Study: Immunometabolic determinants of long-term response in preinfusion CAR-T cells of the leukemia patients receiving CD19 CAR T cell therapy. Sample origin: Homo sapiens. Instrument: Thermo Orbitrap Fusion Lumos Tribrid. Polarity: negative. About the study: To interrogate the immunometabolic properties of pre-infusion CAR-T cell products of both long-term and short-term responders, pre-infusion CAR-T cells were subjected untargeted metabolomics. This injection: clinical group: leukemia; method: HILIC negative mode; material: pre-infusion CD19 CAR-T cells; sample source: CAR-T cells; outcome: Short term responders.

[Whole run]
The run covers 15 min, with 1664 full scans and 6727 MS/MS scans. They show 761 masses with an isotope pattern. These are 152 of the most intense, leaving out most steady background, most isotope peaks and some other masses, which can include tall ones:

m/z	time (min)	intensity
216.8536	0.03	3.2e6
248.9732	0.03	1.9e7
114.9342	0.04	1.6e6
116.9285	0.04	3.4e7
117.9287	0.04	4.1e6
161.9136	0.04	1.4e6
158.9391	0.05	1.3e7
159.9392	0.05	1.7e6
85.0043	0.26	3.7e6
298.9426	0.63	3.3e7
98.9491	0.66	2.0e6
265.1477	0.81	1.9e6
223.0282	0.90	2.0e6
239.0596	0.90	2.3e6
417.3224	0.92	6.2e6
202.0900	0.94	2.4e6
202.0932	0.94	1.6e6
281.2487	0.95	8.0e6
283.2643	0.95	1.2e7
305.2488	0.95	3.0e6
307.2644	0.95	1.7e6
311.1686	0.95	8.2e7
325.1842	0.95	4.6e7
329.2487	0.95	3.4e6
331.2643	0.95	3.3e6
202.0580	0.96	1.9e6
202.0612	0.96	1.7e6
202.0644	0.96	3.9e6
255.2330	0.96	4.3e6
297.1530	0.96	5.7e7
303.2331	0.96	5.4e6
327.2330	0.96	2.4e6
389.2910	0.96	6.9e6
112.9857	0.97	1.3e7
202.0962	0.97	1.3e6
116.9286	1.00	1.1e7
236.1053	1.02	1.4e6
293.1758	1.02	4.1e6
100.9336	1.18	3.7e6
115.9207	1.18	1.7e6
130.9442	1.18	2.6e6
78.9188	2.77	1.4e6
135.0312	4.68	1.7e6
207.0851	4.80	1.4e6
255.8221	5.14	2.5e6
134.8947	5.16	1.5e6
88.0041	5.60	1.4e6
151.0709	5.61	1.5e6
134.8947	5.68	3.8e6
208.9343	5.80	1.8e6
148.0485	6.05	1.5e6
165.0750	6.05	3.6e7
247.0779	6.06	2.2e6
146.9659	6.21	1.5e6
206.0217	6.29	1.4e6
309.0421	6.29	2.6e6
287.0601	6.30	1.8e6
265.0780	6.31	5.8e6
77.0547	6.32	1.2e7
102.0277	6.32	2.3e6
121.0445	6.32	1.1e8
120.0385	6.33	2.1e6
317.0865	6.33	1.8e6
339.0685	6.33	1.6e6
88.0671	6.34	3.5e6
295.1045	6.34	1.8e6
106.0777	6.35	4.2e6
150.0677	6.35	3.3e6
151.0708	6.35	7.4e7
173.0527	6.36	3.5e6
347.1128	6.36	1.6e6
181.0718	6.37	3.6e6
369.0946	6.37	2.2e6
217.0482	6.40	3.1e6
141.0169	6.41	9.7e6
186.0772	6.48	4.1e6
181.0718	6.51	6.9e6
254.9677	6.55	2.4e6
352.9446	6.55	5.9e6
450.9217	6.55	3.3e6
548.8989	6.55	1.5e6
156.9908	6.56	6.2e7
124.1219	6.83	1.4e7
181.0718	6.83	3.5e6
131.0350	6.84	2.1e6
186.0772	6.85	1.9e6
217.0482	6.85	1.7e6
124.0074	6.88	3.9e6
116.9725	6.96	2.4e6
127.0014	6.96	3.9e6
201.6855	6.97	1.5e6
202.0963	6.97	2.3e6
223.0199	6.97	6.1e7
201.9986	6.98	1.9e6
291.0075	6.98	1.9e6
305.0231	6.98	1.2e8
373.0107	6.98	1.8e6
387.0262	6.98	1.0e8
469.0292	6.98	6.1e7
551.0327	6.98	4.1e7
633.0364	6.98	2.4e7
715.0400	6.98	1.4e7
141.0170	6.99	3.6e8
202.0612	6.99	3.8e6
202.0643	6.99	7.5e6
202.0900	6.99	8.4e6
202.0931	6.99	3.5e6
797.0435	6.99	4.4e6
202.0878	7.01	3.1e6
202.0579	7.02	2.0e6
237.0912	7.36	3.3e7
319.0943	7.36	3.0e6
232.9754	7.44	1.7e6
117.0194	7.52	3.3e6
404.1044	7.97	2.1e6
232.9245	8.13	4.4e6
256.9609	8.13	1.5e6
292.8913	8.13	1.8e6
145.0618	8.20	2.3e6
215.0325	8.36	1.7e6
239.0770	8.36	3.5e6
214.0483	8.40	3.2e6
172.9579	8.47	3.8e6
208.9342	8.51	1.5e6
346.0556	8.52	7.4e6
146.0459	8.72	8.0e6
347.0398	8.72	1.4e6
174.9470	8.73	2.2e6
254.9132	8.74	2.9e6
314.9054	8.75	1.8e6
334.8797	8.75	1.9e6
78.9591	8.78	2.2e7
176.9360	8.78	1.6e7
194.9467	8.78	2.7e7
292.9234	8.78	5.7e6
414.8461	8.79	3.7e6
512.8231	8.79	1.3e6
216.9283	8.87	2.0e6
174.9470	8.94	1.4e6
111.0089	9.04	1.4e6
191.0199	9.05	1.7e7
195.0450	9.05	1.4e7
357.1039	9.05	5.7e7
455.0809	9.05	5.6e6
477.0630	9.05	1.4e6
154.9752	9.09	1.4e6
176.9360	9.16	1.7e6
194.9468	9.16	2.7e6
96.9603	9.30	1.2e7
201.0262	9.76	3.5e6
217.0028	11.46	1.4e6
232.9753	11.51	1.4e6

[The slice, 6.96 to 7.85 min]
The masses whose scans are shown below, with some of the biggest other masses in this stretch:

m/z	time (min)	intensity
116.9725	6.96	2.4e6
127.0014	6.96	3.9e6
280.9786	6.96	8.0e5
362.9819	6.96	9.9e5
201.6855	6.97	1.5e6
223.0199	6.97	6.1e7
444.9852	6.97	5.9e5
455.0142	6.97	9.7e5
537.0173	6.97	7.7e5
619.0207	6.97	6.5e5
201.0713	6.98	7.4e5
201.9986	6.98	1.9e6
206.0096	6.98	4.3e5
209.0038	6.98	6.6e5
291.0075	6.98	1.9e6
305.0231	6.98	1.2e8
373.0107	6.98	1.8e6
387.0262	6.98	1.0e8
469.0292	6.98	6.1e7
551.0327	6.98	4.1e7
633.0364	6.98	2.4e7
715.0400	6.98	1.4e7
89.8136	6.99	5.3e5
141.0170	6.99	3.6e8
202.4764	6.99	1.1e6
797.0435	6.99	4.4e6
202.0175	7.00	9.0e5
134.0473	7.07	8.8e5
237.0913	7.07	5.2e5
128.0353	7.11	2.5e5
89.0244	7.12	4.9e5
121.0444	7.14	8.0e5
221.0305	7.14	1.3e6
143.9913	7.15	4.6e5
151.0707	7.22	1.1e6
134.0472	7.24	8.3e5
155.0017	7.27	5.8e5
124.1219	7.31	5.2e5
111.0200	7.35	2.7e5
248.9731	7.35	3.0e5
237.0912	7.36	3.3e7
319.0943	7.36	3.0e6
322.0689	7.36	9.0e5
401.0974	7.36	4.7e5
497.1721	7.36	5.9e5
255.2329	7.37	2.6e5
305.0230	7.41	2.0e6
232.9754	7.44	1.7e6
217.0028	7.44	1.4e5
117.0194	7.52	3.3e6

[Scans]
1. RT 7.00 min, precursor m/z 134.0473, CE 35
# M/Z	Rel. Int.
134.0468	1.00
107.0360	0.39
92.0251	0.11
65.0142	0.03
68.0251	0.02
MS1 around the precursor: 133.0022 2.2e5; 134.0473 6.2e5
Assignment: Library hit: Adenine; C5H5N5; [M-H]-; Nc1ncnc2[nH]cnc12. Compound class: Imidazopyrimidines.
Peak formulas, by exact mass:
  134.0468 precursor
  107.0360 C4H3N4-
  92.0251 C4H2N3-
  65.0142 C3HN2-

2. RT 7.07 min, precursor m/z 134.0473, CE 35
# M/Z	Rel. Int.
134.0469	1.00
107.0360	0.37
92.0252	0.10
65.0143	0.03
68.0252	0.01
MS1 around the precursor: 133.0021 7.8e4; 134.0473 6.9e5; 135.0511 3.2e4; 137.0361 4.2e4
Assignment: Adenine, Nc1nc[nH]c2ncnc1-2; C5H5N5, [M-H]-. No standard was run. Estimated probability 0.95.
Peak formulas, by exact mass:
  134.0469 precursor
  107.0360 C4H3N4-
  92.0252 C4H2N3-
  65.0143 C3HN2-
Structure candidates for C5H5N5 [M-H]-, most likely first:
  95% Adenine, Nc1nc[nH]c2ncnc1-2
  5% not listed

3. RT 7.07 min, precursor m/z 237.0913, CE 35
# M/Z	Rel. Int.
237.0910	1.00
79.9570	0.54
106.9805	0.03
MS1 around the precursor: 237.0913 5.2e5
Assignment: 4-(2-Hydroxyethyl)-1-piperazineethanesulfonic acid, C8H18N2O4S, [M-H]-, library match (level 2). SMILES O=S(=O)(O)CCN1CCN(CCO)CC1. Belongs to Diazinanes.
Peak formulas, by exact mass:
  237.0910 precursor
  106.9805 C2H3O3S-

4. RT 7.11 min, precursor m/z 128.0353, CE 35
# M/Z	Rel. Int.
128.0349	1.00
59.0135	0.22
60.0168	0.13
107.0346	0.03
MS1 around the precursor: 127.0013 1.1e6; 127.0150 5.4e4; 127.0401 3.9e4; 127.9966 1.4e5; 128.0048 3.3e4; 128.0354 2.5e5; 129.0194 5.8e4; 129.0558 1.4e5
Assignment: The ion is C5H6NO3-. Estimated probability 0.98.
Peak formulas, by exact mass:
  128.0349 precursor
  59.0135 C2H3O2-

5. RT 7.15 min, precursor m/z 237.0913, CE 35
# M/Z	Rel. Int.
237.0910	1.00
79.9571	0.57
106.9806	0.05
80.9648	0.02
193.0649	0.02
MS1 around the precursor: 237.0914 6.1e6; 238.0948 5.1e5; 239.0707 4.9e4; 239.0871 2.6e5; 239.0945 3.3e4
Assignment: [M-H]- of 4-(2-Hydroxyethyl)-1-piperazineethanesulfonic acid (C8H18N2O4S); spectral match. O=S(=O)(O)CCN1CCN(CCO)CC1. Compound class: Diazinanes.
Peak formulas, by exact mass:
  237.0910 precursor
  193.0649 C6H13N2O3S-
  106.9806 C2H3O3S-
  80.9648 HO3S-

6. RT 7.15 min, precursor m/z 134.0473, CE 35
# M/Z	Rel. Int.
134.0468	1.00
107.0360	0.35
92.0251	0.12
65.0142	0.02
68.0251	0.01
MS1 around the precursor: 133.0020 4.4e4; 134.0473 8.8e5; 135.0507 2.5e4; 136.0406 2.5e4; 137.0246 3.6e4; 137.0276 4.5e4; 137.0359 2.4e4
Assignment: [M-H]-, C5H5N5, n1cnc(N)c2nc[nH]c12, Adenine [level 2]. (Organoheterocyclic compounds > Imidazopyrimidines).
Peak formulas, by exact mass:
  134.0468 precursor
  107.0360 C4H3N4-
  92.0251 C4H2N3-
  65.0142 C3HN2-

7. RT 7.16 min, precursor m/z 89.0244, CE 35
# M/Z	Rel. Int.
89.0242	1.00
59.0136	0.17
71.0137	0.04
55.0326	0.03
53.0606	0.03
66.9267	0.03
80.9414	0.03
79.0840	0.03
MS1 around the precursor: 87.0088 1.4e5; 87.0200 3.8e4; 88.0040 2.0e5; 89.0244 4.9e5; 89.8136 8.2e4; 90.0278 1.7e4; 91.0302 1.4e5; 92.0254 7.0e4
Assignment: Ion C3H5O3-, likely [M-H]- of C3H6O3; structure open. Estimated probability 0.99. Likely class: Organooxygen compounds.
Peak formulas, by exact mass:
  89.0242 precursor
  71.0137 C3H3O2-
  59.0136 C2H3O2-

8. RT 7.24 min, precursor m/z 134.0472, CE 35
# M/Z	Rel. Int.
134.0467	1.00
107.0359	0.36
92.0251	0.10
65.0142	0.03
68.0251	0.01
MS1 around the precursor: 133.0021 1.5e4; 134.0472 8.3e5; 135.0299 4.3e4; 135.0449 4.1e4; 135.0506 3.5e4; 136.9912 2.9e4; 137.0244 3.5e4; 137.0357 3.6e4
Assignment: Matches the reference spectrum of Adenine. Formula C5H5N5, ion [M-H]-, structure Nc1ncnc2[nH]cnc12. No standard was run, so an isomer is possible. Class: Imidazopyrimidines.
Peak formulas, by exact mass:
  134.0467 precursor
  107.0359 C4H3N4-
  92.0251 C4H2N3-
  65.0142 C3HN2-

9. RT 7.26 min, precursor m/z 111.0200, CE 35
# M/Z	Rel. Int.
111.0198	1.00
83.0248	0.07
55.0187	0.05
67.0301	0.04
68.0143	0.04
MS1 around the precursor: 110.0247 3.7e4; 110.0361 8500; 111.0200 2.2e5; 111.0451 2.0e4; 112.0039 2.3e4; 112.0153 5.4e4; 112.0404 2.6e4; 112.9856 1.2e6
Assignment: Ion C4H3N2O2-, likely [M-H]- of C4H4N2O2; structure open. Estimated probability 0.98.
Peak formulas, by exact mass:
  111.0198 precursor
  83.0248 C3H3N2O-
  68.0143 C3H2NO-
  67.0301 C3H3N2-
  55.0187 C3H3O-
Structure candidates for C4H4N2O2 [M-H]-, most likely first:
  30% Uracil, O=c1cc[nH]c(=O)[nH]1
  70% not listed

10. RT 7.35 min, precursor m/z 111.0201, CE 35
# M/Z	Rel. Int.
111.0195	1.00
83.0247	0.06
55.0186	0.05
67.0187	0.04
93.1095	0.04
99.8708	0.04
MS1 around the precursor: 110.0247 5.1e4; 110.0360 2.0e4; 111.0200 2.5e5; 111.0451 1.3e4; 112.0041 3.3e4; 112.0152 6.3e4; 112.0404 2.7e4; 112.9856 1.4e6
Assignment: Ion C4H3N2O2-, likely [M-H]- of C4H4N2O2; structure open.

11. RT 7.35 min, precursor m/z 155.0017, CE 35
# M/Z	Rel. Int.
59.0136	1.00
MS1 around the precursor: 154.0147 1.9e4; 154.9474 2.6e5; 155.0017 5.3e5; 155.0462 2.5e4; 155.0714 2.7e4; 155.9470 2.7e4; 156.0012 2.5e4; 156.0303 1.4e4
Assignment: Tentative composition C3H7O5S-. This spectrum alone may not be enough to confirm it. Estimated probability 0.84.
Peak formulas, by exact mass:
  59.0136 C2H3O2-
Structure candidates for C3H8O5S [M-H]-, most likely first:
  45% LLQ, O=S(=O)(O)CC(O)CO
  3% 2,2-dihydroxypropane-1-sulfonic acid, CC(O)(O)CS(=O)(=O)O
  52% not listed

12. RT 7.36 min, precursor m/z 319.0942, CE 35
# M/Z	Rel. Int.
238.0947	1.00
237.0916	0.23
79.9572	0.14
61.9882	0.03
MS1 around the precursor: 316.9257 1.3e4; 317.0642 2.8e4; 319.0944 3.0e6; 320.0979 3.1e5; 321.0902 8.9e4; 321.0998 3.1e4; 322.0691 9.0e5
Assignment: This mass peaks at the same time as that of scan 5, and the two masses fit one molecule, C8H18N2O4S, as [M-H]- there and [M-H+CH3COONa]- here. Without that clue: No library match. Ranked ion formulas (unconfirmed): C15H15N2O6-, score 0.09.

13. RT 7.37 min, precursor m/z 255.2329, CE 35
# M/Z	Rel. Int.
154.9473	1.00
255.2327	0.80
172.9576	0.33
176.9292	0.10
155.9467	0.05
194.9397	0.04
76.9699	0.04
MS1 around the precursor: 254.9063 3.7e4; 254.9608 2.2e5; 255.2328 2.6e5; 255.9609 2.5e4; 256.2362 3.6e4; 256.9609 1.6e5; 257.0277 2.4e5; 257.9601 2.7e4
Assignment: The ion is C16H31O2-. Much of the strong signal is not assigned to this ion. The spectrum may be mixed.

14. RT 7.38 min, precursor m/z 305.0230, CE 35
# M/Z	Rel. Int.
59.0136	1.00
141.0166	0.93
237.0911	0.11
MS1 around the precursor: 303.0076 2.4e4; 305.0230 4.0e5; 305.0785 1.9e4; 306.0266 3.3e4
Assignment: Reads as salt cluster ion (C8H12O8Na3-). Estimated probability 0.96.

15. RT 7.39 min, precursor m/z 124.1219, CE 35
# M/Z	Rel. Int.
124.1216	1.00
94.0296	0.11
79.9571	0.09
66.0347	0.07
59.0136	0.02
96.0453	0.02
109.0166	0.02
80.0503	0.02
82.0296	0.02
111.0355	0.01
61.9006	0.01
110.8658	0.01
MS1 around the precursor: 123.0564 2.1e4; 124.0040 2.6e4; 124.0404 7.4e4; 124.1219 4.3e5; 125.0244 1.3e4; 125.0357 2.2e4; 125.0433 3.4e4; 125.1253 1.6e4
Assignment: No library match. Formula: undetermined.

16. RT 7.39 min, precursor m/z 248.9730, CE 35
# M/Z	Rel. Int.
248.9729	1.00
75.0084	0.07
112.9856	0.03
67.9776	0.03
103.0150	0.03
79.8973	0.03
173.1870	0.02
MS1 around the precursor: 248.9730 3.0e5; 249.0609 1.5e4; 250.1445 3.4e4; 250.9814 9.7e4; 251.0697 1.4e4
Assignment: Tentative composition C9H7Cl2O4-. A better scan would help confirm this.

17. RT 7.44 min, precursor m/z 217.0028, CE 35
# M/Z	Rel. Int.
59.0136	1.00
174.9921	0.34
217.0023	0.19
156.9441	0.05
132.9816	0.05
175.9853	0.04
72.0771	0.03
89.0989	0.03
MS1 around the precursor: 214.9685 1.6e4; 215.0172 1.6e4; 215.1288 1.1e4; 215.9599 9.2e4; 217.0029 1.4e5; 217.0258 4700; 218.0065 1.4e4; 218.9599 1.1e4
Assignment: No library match. Formula: undetermined. Losses from the precursor: C2H2O to 174.9921. Small ions: 59.0136 C2H3O2-.

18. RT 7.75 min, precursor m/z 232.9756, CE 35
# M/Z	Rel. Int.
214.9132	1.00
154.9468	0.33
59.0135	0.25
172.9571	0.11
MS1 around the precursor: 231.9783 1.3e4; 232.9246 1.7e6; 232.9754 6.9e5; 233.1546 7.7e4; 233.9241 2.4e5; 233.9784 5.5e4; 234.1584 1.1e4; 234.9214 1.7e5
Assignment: Reads as inorganic or metal-containing ion. A better scan would help confirm this. Estimated probability 0.78. The spectrum may be mixed.

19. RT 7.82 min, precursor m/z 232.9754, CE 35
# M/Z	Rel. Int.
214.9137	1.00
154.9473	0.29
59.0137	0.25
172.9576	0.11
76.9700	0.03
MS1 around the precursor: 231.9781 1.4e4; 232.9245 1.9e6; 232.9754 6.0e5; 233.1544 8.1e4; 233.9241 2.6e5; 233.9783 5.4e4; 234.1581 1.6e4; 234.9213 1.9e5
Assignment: Reads as inorganic or metal-containing ion. A better scan would help confirm this. Estimated probability 0.78. The spectrum may be mixed.

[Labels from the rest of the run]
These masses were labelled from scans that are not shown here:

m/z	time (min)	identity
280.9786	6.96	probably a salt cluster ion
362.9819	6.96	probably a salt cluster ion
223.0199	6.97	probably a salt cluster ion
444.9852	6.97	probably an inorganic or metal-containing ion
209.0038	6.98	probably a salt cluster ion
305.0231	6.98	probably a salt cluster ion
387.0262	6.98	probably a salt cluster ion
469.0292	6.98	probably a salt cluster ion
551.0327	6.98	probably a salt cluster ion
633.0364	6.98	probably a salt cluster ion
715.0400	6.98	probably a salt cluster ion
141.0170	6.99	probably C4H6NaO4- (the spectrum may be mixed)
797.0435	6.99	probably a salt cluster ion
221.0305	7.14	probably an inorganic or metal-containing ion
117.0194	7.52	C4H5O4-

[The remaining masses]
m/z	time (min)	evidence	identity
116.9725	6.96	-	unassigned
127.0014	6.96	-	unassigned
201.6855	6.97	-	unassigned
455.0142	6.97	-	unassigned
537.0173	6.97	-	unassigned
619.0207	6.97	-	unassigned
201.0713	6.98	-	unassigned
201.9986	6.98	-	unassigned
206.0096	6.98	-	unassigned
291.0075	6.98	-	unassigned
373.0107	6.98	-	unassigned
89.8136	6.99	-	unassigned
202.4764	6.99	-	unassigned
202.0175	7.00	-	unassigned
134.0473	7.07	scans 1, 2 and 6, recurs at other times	putatively Adenine, C5H5N5 [M-H]- (perhaps background, or a peak's tail)
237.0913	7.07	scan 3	putatively 4-(2-Hydroxyethyl)-1-piperazineethanesulfonic acid, C8H18N2O4S [M-H]-, usually a lab contaminant
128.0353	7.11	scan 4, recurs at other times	C5H6NO3- (perhaps background, or a peak's tail)
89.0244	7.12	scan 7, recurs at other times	probably C3H6O3 [M-H]- (perhaps background, or a peak's tail)
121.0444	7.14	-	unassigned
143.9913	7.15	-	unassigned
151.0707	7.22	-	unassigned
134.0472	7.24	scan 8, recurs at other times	putatively Adenine, C5H5N5 [M-H]- (perhaps background, or a peak's tail)
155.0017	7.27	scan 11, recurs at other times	tentatively C3H7O5S- (perhaps background, or a peak's tail)
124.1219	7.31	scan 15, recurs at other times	unassigned (perhaps background, or a peak's tail)
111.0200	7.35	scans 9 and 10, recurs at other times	probably C4H4N2O2 [M-H]- (perhaps background, or a peak's tail)
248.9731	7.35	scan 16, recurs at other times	tentatively C9H7Cl2O4- (perhaps background, or a peak's tail)
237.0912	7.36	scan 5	putatively 4-(2-Hydroxyethyl)-1-piperazineethanesulfonic acid, C8H18N2O4S [M-H]-, usually a lab contaminant
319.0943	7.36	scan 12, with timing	probably [M-H+CH3COONa]- of the molecule that gives 237.0912 (C8H18N2O4S), usually a lab contaminant
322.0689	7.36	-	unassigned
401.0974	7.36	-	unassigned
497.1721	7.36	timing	probably [2M+Na-2H]- of the molecule that gives 237.0912 (C8H18N2O4S), usually a lab contaminant
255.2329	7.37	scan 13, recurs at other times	probably C16H31O2- (the spectrum may be mixed) (perhaps background, or a peak's tail)
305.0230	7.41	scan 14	probably a salt cluster ion
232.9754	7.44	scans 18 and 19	probably an inorganic or metal-containing ion
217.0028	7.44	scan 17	unassigned

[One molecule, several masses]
- At 7.36 min, 3 masses probably come from one molecule, putatively 4-(2-Hydroxyethyl)-1-piperazineethanesulfonic acid (C8H18N2O4S), usually a lab contaminant: 237.0912 [M-H]-, 319.0943 [M-H+CH3COONa]- and 497.1721 [2M+Na-2H]-.